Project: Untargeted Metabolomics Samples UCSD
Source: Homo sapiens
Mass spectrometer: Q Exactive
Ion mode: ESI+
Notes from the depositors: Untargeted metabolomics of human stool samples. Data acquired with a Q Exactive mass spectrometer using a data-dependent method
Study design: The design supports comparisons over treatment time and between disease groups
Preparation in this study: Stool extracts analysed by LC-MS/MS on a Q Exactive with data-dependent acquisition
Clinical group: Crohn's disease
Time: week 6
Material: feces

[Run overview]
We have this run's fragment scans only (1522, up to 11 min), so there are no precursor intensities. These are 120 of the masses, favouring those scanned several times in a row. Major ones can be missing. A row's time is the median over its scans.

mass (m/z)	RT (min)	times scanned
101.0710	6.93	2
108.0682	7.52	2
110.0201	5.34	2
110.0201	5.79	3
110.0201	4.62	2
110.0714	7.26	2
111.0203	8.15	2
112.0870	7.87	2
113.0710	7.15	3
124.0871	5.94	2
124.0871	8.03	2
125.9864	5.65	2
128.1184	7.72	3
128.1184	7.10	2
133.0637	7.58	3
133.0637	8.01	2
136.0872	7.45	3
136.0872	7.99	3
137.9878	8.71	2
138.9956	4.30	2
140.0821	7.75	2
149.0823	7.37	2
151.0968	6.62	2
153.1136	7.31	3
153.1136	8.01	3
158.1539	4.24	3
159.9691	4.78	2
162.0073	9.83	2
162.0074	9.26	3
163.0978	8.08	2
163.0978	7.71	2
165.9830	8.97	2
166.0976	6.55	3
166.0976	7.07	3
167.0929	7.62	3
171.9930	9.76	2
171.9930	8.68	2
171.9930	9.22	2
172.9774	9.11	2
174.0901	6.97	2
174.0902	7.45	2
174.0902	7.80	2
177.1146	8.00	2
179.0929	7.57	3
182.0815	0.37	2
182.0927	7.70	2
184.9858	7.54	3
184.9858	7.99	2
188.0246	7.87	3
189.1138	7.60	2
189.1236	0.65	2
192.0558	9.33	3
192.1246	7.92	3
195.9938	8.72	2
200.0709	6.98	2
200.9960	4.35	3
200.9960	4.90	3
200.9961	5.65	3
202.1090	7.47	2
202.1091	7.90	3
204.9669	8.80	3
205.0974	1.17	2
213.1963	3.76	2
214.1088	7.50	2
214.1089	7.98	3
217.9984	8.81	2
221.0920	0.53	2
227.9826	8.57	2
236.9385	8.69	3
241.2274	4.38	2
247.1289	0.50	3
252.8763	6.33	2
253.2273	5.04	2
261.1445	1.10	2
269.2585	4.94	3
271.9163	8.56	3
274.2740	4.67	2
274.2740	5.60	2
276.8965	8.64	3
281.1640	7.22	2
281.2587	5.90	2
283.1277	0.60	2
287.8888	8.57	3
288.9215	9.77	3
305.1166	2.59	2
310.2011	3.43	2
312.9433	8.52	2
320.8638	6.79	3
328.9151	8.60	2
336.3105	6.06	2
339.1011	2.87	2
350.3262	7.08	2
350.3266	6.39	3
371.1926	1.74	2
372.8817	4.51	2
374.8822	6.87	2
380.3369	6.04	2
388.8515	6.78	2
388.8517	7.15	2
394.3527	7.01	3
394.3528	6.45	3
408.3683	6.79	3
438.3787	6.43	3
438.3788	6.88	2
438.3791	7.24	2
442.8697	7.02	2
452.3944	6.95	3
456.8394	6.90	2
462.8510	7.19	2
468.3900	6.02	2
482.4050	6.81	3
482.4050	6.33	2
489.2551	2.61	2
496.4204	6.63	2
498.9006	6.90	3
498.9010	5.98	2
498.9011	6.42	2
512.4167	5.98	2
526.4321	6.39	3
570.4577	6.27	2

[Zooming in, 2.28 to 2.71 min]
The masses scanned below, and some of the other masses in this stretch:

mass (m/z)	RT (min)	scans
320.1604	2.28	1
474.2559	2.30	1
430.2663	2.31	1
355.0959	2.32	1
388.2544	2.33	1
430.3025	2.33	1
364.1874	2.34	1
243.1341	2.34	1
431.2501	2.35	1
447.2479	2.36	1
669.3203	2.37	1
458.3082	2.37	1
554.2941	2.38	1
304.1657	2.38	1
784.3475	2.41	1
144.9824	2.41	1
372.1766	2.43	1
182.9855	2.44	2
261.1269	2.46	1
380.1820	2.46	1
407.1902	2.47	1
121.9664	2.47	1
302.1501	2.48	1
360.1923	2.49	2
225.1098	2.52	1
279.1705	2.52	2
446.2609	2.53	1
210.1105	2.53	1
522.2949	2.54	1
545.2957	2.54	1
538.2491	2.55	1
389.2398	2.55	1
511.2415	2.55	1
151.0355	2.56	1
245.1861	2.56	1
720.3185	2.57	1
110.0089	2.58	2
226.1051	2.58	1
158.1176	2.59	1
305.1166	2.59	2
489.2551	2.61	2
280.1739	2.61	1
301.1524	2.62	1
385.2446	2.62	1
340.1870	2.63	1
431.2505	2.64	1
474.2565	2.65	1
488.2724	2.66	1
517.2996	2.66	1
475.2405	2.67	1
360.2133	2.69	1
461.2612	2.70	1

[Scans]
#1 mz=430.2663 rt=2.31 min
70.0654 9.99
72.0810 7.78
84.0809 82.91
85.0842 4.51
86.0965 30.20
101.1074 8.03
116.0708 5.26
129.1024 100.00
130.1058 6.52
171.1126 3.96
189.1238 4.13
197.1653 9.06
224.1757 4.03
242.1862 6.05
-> Ion formula probably C19H36N5O6+.
Peak assignments:
- 242.1862 C12H24N3O2+
- 224.1757 C12H22N3O+
- 197.1653 C11H21N2O+
- 189.1238 C8H17N2O3+
- 129.1024 C6H13N2O+
- 116.0708 C5H10NO2+
- 101.1074 C5H13N2+
- 86.0965 C5H12N+
- 84.0809 C5H10N+
- 72.0810 C4H10N+
- 70.0654 C4H8N+

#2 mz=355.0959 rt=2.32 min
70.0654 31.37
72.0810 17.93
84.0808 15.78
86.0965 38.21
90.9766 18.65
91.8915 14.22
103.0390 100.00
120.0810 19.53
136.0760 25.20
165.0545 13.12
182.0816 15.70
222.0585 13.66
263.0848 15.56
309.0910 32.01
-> Ion formula probably C15H19N2O6S+.
Peak assignments:
- 309.0910 C14H17N2O4S+ loss of CH2O2
- 263.0848 C13H15N2O2S+ loss of C2H4O4
- 222.0585 C11H12NO2S+
- 182.0816 C9H12NO3+
- 165.0545 C9H9O3+
- 136.0760 C8H10NO+
- 120.0810 C8H10N+
- 103.0390 C4H7O3+
- 86.0965 C5H12N+
- 84.0808 C5H10N+
- 72.0810 C4H10N+
- 70.0654 C4H8N+

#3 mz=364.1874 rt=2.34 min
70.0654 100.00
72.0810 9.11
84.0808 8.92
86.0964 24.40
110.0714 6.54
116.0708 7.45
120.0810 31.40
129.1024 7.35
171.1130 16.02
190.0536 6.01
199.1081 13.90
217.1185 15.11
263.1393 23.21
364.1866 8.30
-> [M+H]+ of C18H25N3O5; probably Thr-Pro-Phe, CC(O)C(N)C(=O)N1CCCC1C(=O)NC(Cc1ccccc1)C(=O)O or a near isomer. Class: Polypeptides.
Peak assignments:
- 364.1866 precursor
- 263.1393 C14H19N2O3+
- 217.1185 C9H17N2O4+
- 199.1081 C9H15N2O3+
- 171.1130 C8H15N2O2+
- 129.1024 C6H13N2O+
- 120.0810 C8H10N+
- 116.0708 C5H10NO2+
- 110.0714 C5H8N3+
- 86.0964 C5H12N+
- 84.0808 C5H10N+
- 72.0810 C4H10N+
- 70.0654 C4H8N+

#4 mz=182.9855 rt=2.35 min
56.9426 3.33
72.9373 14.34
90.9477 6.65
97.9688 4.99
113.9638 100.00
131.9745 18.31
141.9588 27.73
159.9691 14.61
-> Likely inorganic or metal-containing ion.

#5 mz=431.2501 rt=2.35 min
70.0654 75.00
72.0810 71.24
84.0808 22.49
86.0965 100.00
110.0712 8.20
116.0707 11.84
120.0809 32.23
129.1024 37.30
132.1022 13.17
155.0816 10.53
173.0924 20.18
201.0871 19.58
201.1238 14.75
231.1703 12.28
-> Tentatively CCC(C)C(N)C(=O)NC(C)C(=O)NC(C(=O)NC(CCC(=O)O)C(=O)O)C(C)C or a related isomer (C19H34N4O7, [M+H]+).
Peak assignments:
- 231.1703 C11H23N2O3+
- 201.1238 C9H17N2O3+
- 201.0871 C8H13N2O4+
- 173.0924 C7H13N2O3+
- 155.0816 C7H11N2O2+
- 132.1022 C6H14NO2+
- 129.1024 C6H13N2O+
- 120.0809 C8H10N+
- 116.0707 C5H10NO2+
- 110.0712 C5H8N3+
- 86.0965 C5H12N+
- 84.0808 C5H10N+
- 72.0810 C4H10N+
- 70.0654 C4H8N+

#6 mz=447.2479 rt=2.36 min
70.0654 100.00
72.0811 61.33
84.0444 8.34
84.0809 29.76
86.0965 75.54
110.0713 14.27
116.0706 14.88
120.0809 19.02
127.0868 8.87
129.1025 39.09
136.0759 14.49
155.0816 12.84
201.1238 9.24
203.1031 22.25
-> Fragments with one fitting formula: 155.0816 C7H11N2O2+, 136.0759 C8H10NO+, 129.1025 C6H13N2O+, 127.0868 C6H11N2O+, 120.0809 C8H10N+, 116.0706 C5H10NO2+, 110.0713 C5H8N3+, 86.0965 C5H12N+, 84.0809 C5H10N+, 84.0444 C4H6NO+, 72.0811 C4H10N+, 70.0654 C4H8N+. Possible markers: 120.0809 (phenylalanine immonium), 86.0965 (leucine or isoleucine immonium), 84.0809 (lysine or pipecolate immonium). Ranked ion formulas (unconfirmed): C24H35N2O6+ 0.10. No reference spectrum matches.

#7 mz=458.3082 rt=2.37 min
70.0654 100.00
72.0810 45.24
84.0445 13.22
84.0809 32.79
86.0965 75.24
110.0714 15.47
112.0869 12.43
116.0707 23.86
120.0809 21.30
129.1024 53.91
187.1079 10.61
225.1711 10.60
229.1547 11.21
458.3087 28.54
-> Ion formula probably C20H40N7O5+.
Peak assignments:
- 458.3087 precursor
- 229.1547 C11H21N2O3+
- 225.1711 C11H21N4O+
- 187.1079 C8H15N2O3+
- 129.1024 C6H13N2O+
- 120.0809 C8H10N+
- 116.0707 C5H10NO2+
- 112.0869 C5H10N3+
- 110.0714 C5H8N3+
- 86.0965 C5H12N+
- 84.0809 C5H10N+
- 84.0445 C4H6NO+
- 72.0810 C4H10N+
- 70.0654 C4H8N+

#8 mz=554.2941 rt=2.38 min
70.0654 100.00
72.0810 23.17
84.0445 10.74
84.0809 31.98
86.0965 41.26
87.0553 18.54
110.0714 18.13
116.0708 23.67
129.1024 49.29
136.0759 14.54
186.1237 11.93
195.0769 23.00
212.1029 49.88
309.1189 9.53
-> Fragments with one fitting formula: 136.0759 C8H10NO+, 129.1024 C6H13N2O+, 116.0708 C5H10NO2+, 110.0714 C5H8N3+, 87.0553 C3H7N2O+, 86.0965 C5H12N+, 84.0809 C5H10N+, 84.0445 C4H6NO+, 72.0810 C4H10N+, 70.0654 C4H8N+. Possible markers: 110.0714 (histidine immonium), 86.0965 (leucine or isoleucine immonium), 84.0809 (lysine or pipecolate immonium). Formula: undetermined. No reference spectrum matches.

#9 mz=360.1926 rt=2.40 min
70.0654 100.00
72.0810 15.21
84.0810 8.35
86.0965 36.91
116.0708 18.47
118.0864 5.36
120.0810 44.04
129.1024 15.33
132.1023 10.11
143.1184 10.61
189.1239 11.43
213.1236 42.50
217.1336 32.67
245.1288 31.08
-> Tentatively Phe-Pro-Pro, NC(Cc1ccccc1)C(=O)N1CCCC1C(=O)N1CCCC1C(=O)O or a related isomer (C19H25N3O4, [M+H]+). Class: Polypeptides.
Peak assignments:
- 245.1288 C14H17N2O2+
- 217.1336 C13H17N2O+
- 213.1236 C10H17N2O3+
- 189.1239 C8H17N2O3+
- 143.1184 C7H15N2O+
- 132.1023 C6H14NO2+
- 129.1024 C6H13N2O+
- 120.0810 C8H10N+
- 118.0864 C5H12NO2+
- 116.0708 C5H10NO2+
- 86.0965 C5H12N+
- 84.0810 C5H10N+
- 72.0810 C4H10N+
- 70.0654 C4H8N+

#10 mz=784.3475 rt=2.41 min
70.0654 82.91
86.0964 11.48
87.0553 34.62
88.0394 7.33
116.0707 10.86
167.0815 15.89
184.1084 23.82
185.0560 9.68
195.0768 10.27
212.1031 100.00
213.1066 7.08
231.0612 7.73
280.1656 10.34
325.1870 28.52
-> Fragments with one fitting formula: 167.0815 C8H11N2O2+, 116.0707 C5H10NO2+, 88.0394 C3H6NO2+, 87.0553 C3H7N2O+, 86.0964 C5H12N+, 70.0654 C4H8N+. Possible markers: 70.0654 (proline immonium). Formula: undetermined. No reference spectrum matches.

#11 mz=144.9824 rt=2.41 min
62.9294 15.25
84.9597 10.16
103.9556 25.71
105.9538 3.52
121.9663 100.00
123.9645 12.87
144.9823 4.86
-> Likely inorganic or metal-containing ion.

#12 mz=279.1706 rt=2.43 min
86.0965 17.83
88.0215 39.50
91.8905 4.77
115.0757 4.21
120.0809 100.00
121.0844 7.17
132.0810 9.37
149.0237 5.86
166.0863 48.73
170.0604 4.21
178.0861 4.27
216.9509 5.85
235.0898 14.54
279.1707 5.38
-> Ion C15H23N2O3+, likely [M+H]+ of C15H22N2O3; structure open. Class: Carboxylic acids and derivatives.
Peak assignments:
- 279.1707 precursor
- 178.0861 C10H12NO2+
- 166.0863 C9H12NO2+
- 149.0237 C8H5O3+
- 132.0810 C9H10N+
- 120.0809 C8H10N+
- 115.0757 C6H11O2+
- 86.0965 C5H12N+
Structure candidates for C15H22N2O3 [M+H]+, most likely first:
- H-Leu-Phe-OH, CC(C)CC(N)C(=O)NC(Cc1ccccc1)C(=O)O 0.07
- H-Ile-Phe, CCC(C)C(N)C(=O)NC(Cc1ccccc1)C(=O)O 0.04
- 2-(2-aminohexanoylamino)-3-phenylpropanoic acid, CCCCC(N)C(=O)NC(Cc1ccccc1)C(=O)O 0.04
- 2-(6-aminohexanoylamino)-3-phenylpropanoic acid, NCCCCCC(=O)NC(Cc1ccccc1)C(=O)O (in silico) 0.03
- something else 0.82

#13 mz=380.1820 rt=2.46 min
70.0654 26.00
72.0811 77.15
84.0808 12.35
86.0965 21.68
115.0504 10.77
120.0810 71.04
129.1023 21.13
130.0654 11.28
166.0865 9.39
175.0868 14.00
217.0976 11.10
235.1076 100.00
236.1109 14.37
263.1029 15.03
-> Tentatively Asp-Phe-Val, CC(C)C(NC(=O)C(Cc1ccccc1)NC(=O)C(N)CC(=O)O)C(=O)O or a related isomer (C18H25N3O6, [M+H]+).
Peak assignments:
- 263.1029 C13H15N2O4+
- 235.1076 C12H15N2O3+
- 217.0976 C12H13N2O2+
- 175.0868 C10H11N2O+
- 166.0865 C9H12NO2+
- 130.0654 C9H8N+
- 129.1023 C6H13N2O+
- 120.0810 C8H10N+
- 115.0504 C4H7N2O2+
- 86.0965 C5H12N+
- 84.0808 C5H10N+
- 72.0811 C4H10N+
- 70.0654 C4H8N+

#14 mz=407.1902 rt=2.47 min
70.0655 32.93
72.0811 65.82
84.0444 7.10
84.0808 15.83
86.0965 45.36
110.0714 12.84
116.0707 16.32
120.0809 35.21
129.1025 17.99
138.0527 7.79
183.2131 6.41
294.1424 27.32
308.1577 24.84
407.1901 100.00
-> Ion formula probably C17H28N4NaO6+. Another ion of the same compound would help confirm this.
Peak assignments:
- 407.1901 precursor
- 308.1577 C13H23N3NaO4+ loss of C4H5NO2
- 294.1424 C12H21N3NaO4+
- 138.0527 C5H9NNaO2+
- 129.1025 C6H13N2O+
- 120.0809 C8H10N+
- 116.0707 C5H10NO2+
- 110.0714 C5H8N3+
- 86.0965 C5H12N+
- 84.0808 C5H10N+
- 84.0444 C4H6NO+
- 72.0811 C4H10N+
- 70.0655 C4H8N+

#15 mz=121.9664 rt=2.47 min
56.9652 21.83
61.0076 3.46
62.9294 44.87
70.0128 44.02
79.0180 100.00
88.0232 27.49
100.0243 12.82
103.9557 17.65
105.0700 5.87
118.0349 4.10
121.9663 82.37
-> Precursor loses H2O to 103.9557. Formula: undetermined. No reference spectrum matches.

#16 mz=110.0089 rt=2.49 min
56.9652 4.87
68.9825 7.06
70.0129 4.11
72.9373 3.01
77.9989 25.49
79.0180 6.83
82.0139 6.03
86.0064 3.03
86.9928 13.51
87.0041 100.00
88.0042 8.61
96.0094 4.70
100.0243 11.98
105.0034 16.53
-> Likely magnesium adduct ion: MgC3H4NO2+.

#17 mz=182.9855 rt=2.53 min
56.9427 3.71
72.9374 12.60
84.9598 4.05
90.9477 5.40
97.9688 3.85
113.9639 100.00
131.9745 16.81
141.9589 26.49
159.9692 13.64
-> Likely inorganic or metal-containing ion.

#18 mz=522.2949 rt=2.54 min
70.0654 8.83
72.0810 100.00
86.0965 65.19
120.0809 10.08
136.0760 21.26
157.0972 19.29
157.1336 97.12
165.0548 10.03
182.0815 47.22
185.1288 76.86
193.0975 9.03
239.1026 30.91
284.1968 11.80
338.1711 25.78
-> Fragments with one fitting formula: 157.1336 C8H17N2O+, 157.0972 C7H13N2O2+, 136.0760 C8H10NO+, 120.0809 C8H10N+, 86.0965 C5H12N+, 72.0810 C4H10N+, 70.0654 C4H8N+. Possible markers: 136.0760 (tyrosine immonium), 86.0965 (leucine or isoleucine immonium). Formula: undetermined. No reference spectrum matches.

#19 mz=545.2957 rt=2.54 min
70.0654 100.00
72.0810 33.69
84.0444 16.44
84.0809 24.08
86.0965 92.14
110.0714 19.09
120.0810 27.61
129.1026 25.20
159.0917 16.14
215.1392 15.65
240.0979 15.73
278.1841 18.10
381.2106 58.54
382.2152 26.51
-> Fragments with one fitting formula: 159.0917 C10H11N2+, 129.1026 C6H13N2O+, 120.0810 C8H10N+, 110.0714 C5H8N3+, 86.0965 C5H12N+, 84.0809 C5H10N+, 84.0444 C4H6NO+, 72.0810 C4H10N+, 70.0654 C4H8N+. Possible markers: 159.0917 (tryptophan immonium), 120.0810 (phenylalanine immonium), 110.0714 (histidine immonium). Formula: undetermined. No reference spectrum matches.

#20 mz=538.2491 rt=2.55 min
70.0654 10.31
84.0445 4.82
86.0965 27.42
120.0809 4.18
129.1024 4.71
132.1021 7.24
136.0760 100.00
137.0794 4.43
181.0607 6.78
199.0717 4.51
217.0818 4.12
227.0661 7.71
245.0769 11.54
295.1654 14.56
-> Fragments with one fitting formula: 136.0760 C8H10NO+, 132.1021 C6H14NO2+, 86.0965 C5H12N+, 70.0654 C4H8N+. Possible markers: 136.0760 (tyrosine immonium), 86.0965 (leucine or isoleucine immonium). Formula: undetermined. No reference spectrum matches.

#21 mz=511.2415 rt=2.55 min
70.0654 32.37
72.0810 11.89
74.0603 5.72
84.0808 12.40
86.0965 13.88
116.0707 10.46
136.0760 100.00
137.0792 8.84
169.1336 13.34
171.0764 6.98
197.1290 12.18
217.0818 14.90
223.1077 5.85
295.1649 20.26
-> Ion C23H35N4O9+, likely [M+H]+ of C23H34N4O9; structure open. Class: Polypeptides. This scan alone may not settle the call.
Peak assignments:
- 295.1649 C15H23N2O4+
- 223.1077 C11H15N2O3+
- 217.0818 C8H13N2O5+
- 197.1290 C10H17N2O2+
- 171.0764 C7H11N2O3+
- 169.1336 C9H17N2O+
- 136.0760 C8H10NO+
- 116.0707 C5H10NO2+
- 86.0965 C5H12N+
- 84.0808 C5H10N+
- 74.0603 C3H8NO+
- 72.0810 C4H10N+
- 70.0654 C4H8N+
Structure candidates for C23H34N4O9 [M+H]+, most likely first:
- CC(C)CC(NC(=O)C(Cc1ccc(O)cc1)NC(=O)C(CC(=O)O)NC(=O)C(N)C(C)O)C(=O)O (in silico) 0.05
- CCC(C)C(NC(=O)C(Cc1ccc(O)cc1)NC(=O)C(CC(=O)O)NC(=O)C(N)C(C)O)C(=O)O (in silico) 0.05
- something else 0.90

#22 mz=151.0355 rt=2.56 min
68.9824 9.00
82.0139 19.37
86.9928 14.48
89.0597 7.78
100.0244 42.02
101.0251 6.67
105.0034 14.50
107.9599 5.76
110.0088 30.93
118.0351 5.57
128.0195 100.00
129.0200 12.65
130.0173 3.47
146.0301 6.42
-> Likely magnesium adduct ion: MgC5H7N2O2+.

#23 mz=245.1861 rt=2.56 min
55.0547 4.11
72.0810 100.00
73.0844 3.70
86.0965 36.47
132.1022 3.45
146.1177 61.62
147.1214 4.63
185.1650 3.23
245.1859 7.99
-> Ion C12H25N2O3+, likely [M+H]+ of C12H24N2O3; structure open. Class: Carboxylic acids and derivatives.
Peak assignments:
- 245.1859 precursor
- 146.1177 C7H16NO2+ loss of C5H9NO
- 86.0965 C5H12N+
- 72.0810 C4H10N+
- 55.0547 C4H7+

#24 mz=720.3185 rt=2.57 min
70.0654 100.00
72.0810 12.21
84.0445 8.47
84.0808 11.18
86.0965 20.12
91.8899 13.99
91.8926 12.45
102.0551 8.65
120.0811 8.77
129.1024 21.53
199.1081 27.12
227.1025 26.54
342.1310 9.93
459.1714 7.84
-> Fragments with one fitting formula: 129.1024 C6H13N2O+, 120.0811 C8H10N+, 102.0551 C4H8NO2+, 86.0965 C5H12N+, 84.0808 C5H10N+, 84.0445 C4H6NO+, 72.0810 C4H10N+, 70.0654 C4H8N+. Possible markers: 86.0965 (leucine or isoleucine immonium), 70.0654 (proline immonium). Formula: undetermined. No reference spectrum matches.

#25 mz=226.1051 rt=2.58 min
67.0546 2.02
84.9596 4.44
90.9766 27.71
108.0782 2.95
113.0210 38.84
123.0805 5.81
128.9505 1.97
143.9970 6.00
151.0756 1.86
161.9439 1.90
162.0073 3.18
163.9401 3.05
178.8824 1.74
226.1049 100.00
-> Ion formula probably C9H17NNaO4+.
Peak assignments:
- 226.1049 precursor
- 151.0756 C9H11O2+
- 123.0805 C8H11O+
- 113.0210 C3H6NaO3+
- 108.0782 C5H11NNa+
- 67.0546 C5H7+

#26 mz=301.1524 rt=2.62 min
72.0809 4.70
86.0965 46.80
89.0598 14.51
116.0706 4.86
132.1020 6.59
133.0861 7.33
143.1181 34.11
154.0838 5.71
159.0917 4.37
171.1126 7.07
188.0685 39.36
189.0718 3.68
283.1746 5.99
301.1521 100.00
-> Ion C15H22N2NaO3+, likely [M+Na]+ of C15H22N2O3; structure open. Class: Carboxylic acids and derivatives.
Peak assignments:
- 301.1521 precursor
- 188.0685 C9H11NNaO2+
- 171.1126 C8H15N2O2+
- 159.0917 C10H11N2+
- 154.0838 C6H13NNaO2+
- 143.1181 C7H15N2O+
- 132.1020 C6H14NO2+
- 116.0706 C5H10NO2+
- 86.0965 C5H12N+
- 72.0809 C4H10N+

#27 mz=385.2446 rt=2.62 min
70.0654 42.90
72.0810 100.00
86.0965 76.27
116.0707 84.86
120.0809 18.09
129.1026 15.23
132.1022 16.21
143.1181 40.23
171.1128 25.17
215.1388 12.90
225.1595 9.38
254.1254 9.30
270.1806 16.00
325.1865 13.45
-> Ion C18H33N4O5+, likely [M+H]+ of C18H32N4O5; structure open.
Peak assignments:
- 325.1865 C15H25N4O4+ loss of C3H8O
- 270.1806 C13H24N3O3+
- 225.1595 C12H21N2O2+
- 215.1388 C10H19N2O3+
- 171.1128 C8H15N2O2+
- 143.1181 C7H15N2O+
- 132.1022 C6H14NO2+
- 129.1026 C6H13N2O+
- 120.0809 C8H10N+
- 116.0707 C5H10NO2+
- 86.0965 C5H12N+
- 72.0810 C4H10N+
- 70.0654 C4H8N+

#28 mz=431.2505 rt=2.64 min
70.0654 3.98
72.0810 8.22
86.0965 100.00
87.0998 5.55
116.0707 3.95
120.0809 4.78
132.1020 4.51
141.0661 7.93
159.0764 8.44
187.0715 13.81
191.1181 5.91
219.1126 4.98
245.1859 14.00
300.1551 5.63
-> Ion C19H35N4O7+, likely [M+H]+ of C19H34N4O7; structure open.
Peak assignments:
- 300.1551 C13H22N3O5+
- 245.1859 C12H25N2O3+
- 219.1126 C12H15N2O2+
- 191.1181 C11H15N2O+
- 187.0715 C7H11N2O4+
- 159.0764 C6H11N2O3+
- 141.0661 C6H9N2O2+
- 132.1020 C6H14NO2+
- 120.0809 C8H10N+
- 86.0965 C5H12N+
- 72.0810 C4H10N+

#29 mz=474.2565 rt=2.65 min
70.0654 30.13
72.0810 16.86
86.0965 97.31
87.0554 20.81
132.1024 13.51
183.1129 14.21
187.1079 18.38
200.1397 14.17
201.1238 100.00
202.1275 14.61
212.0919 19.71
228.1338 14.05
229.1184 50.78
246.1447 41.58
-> Ion formula C20H36N5O8+; adduct and structure open.
Peak assignments:
- 246.1447 C10H20N3O4+
- 229.1184 C10H17N2O4+
- 228.1338 C10H18N3O3+
- 212.0919 C10H14NO4+
- 201.1238 C9H17N2O3+
- 200.1397 C9H18N3O2+
- 187.1079 C8H15N2O3+
- 183.1129 C9H15N2O2+
- 132.1024 C6H14NO2+
- 87.0554 C3H7N2O+
- 86.0965 C5H12N+
- 72.0810 C4H10N+
- 70.0654 C4H8N+

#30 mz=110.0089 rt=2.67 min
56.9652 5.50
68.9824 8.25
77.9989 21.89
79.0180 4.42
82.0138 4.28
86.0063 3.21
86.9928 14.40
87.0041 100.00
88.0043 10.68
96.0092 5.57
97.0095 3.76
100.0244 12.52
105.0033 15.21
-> Likely magnesium adduct ion: MgC3H4NO2+.

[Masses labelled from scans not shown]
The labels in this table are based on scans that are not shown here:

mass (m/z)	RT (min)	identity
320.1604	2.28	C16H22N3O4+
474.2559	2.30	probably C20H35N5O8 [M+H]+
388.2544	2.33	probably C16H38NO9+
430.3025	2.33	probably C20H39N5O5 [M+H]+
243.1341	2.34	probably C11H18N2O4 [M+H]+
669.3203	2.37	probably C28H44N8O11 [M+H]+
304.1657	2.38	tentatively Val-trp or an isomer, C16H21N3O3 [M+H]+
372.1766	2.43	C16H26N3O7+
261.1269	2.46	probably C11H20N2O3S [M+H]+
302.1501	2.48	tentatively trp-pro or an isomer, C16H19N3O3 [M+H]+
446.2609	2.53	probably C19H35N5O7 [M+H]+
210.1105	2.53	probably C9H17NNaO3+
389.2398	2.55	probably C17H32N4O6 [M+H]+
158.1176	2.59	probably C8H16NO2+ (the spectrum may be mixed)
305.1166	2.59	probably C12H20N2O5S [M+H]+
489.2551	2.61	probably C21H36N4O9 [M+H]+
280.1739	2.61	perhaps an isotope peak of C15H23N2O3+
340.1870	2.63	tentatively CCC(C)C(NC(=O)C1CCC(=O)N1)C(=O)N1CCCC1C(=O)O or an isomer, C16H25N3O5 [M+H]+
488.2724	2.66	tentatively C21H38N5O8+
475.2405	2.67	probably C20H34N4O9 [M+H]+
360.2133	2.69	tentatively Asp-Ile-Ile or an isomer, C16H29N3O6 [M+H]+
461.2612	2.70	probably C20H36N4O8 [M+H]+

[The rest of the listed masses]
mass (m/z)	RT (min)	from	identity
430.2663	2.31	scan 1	tentatively C19H36N5O6+
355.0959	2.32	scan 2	tentatively C15H19N2O6S+
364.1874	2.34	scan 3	likely Thr-Pro-Phe or an isomer, C18H25N3O5 [M+H]+
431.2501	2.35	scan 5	tentatively CCC(C)C(N)C(=O)NC(C)C(=O)NC(C(=O)NC(CCC(=O)O)C(=O)O)C(C)C or an isomer, C19H34N4O7 [M+H]+
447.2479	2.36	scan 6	unknown
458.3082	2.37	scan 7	tentatively C20H40N7O5+
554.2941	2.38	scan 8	unknown
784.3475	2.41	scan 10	unknown
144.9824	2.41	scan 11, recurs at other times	probably an inorganic or metal-containing ion (perhaps background, or a peak's tail)
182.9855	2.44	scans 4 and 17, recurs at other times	probably an inorganic or metal-containing ion (perhaps background, or a peak's tail)
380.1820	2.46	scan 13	tentatively Asp-Phe-Val or an isomer, C18H25N3O6 [M+H]+
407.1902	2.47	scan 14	tentatively C17H28N4NaO6+
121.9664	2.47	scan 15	unknown
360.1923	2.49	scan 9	tentatively Phe-Pro-Pro or an isomer, C19H25N3O4 [M+H]+
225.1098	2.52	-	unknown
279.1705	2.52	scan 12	probably C15H22N2O3 [M+H]+
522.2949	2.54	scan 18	unknown
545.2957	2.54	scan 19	unknown
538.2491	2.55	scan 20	unknown
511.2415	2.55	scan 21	probably C23H34N4O9 [M+H]+
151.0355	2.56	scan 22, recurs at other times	probably a magnesium adduct ion (perhaps background, or a peak's tail)
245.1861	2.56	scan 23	probably C12H24N2O3 [M+H]+
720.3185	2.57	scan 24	unknown
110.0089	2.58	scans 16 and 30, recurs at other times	probably a magnesium adduct ion (perhaps background, or a peak's tail)
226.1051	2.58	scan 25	tentatively C9H17NNaO4+
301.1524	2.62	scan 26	probably C15H22N2O3 [M+Na]+
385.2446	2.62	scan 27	probably C18H32N4O5 [M+H]+
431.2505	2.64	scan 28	probably C19H34N4O7 [M+H]+
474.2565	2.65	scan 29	C20H36N5O8+
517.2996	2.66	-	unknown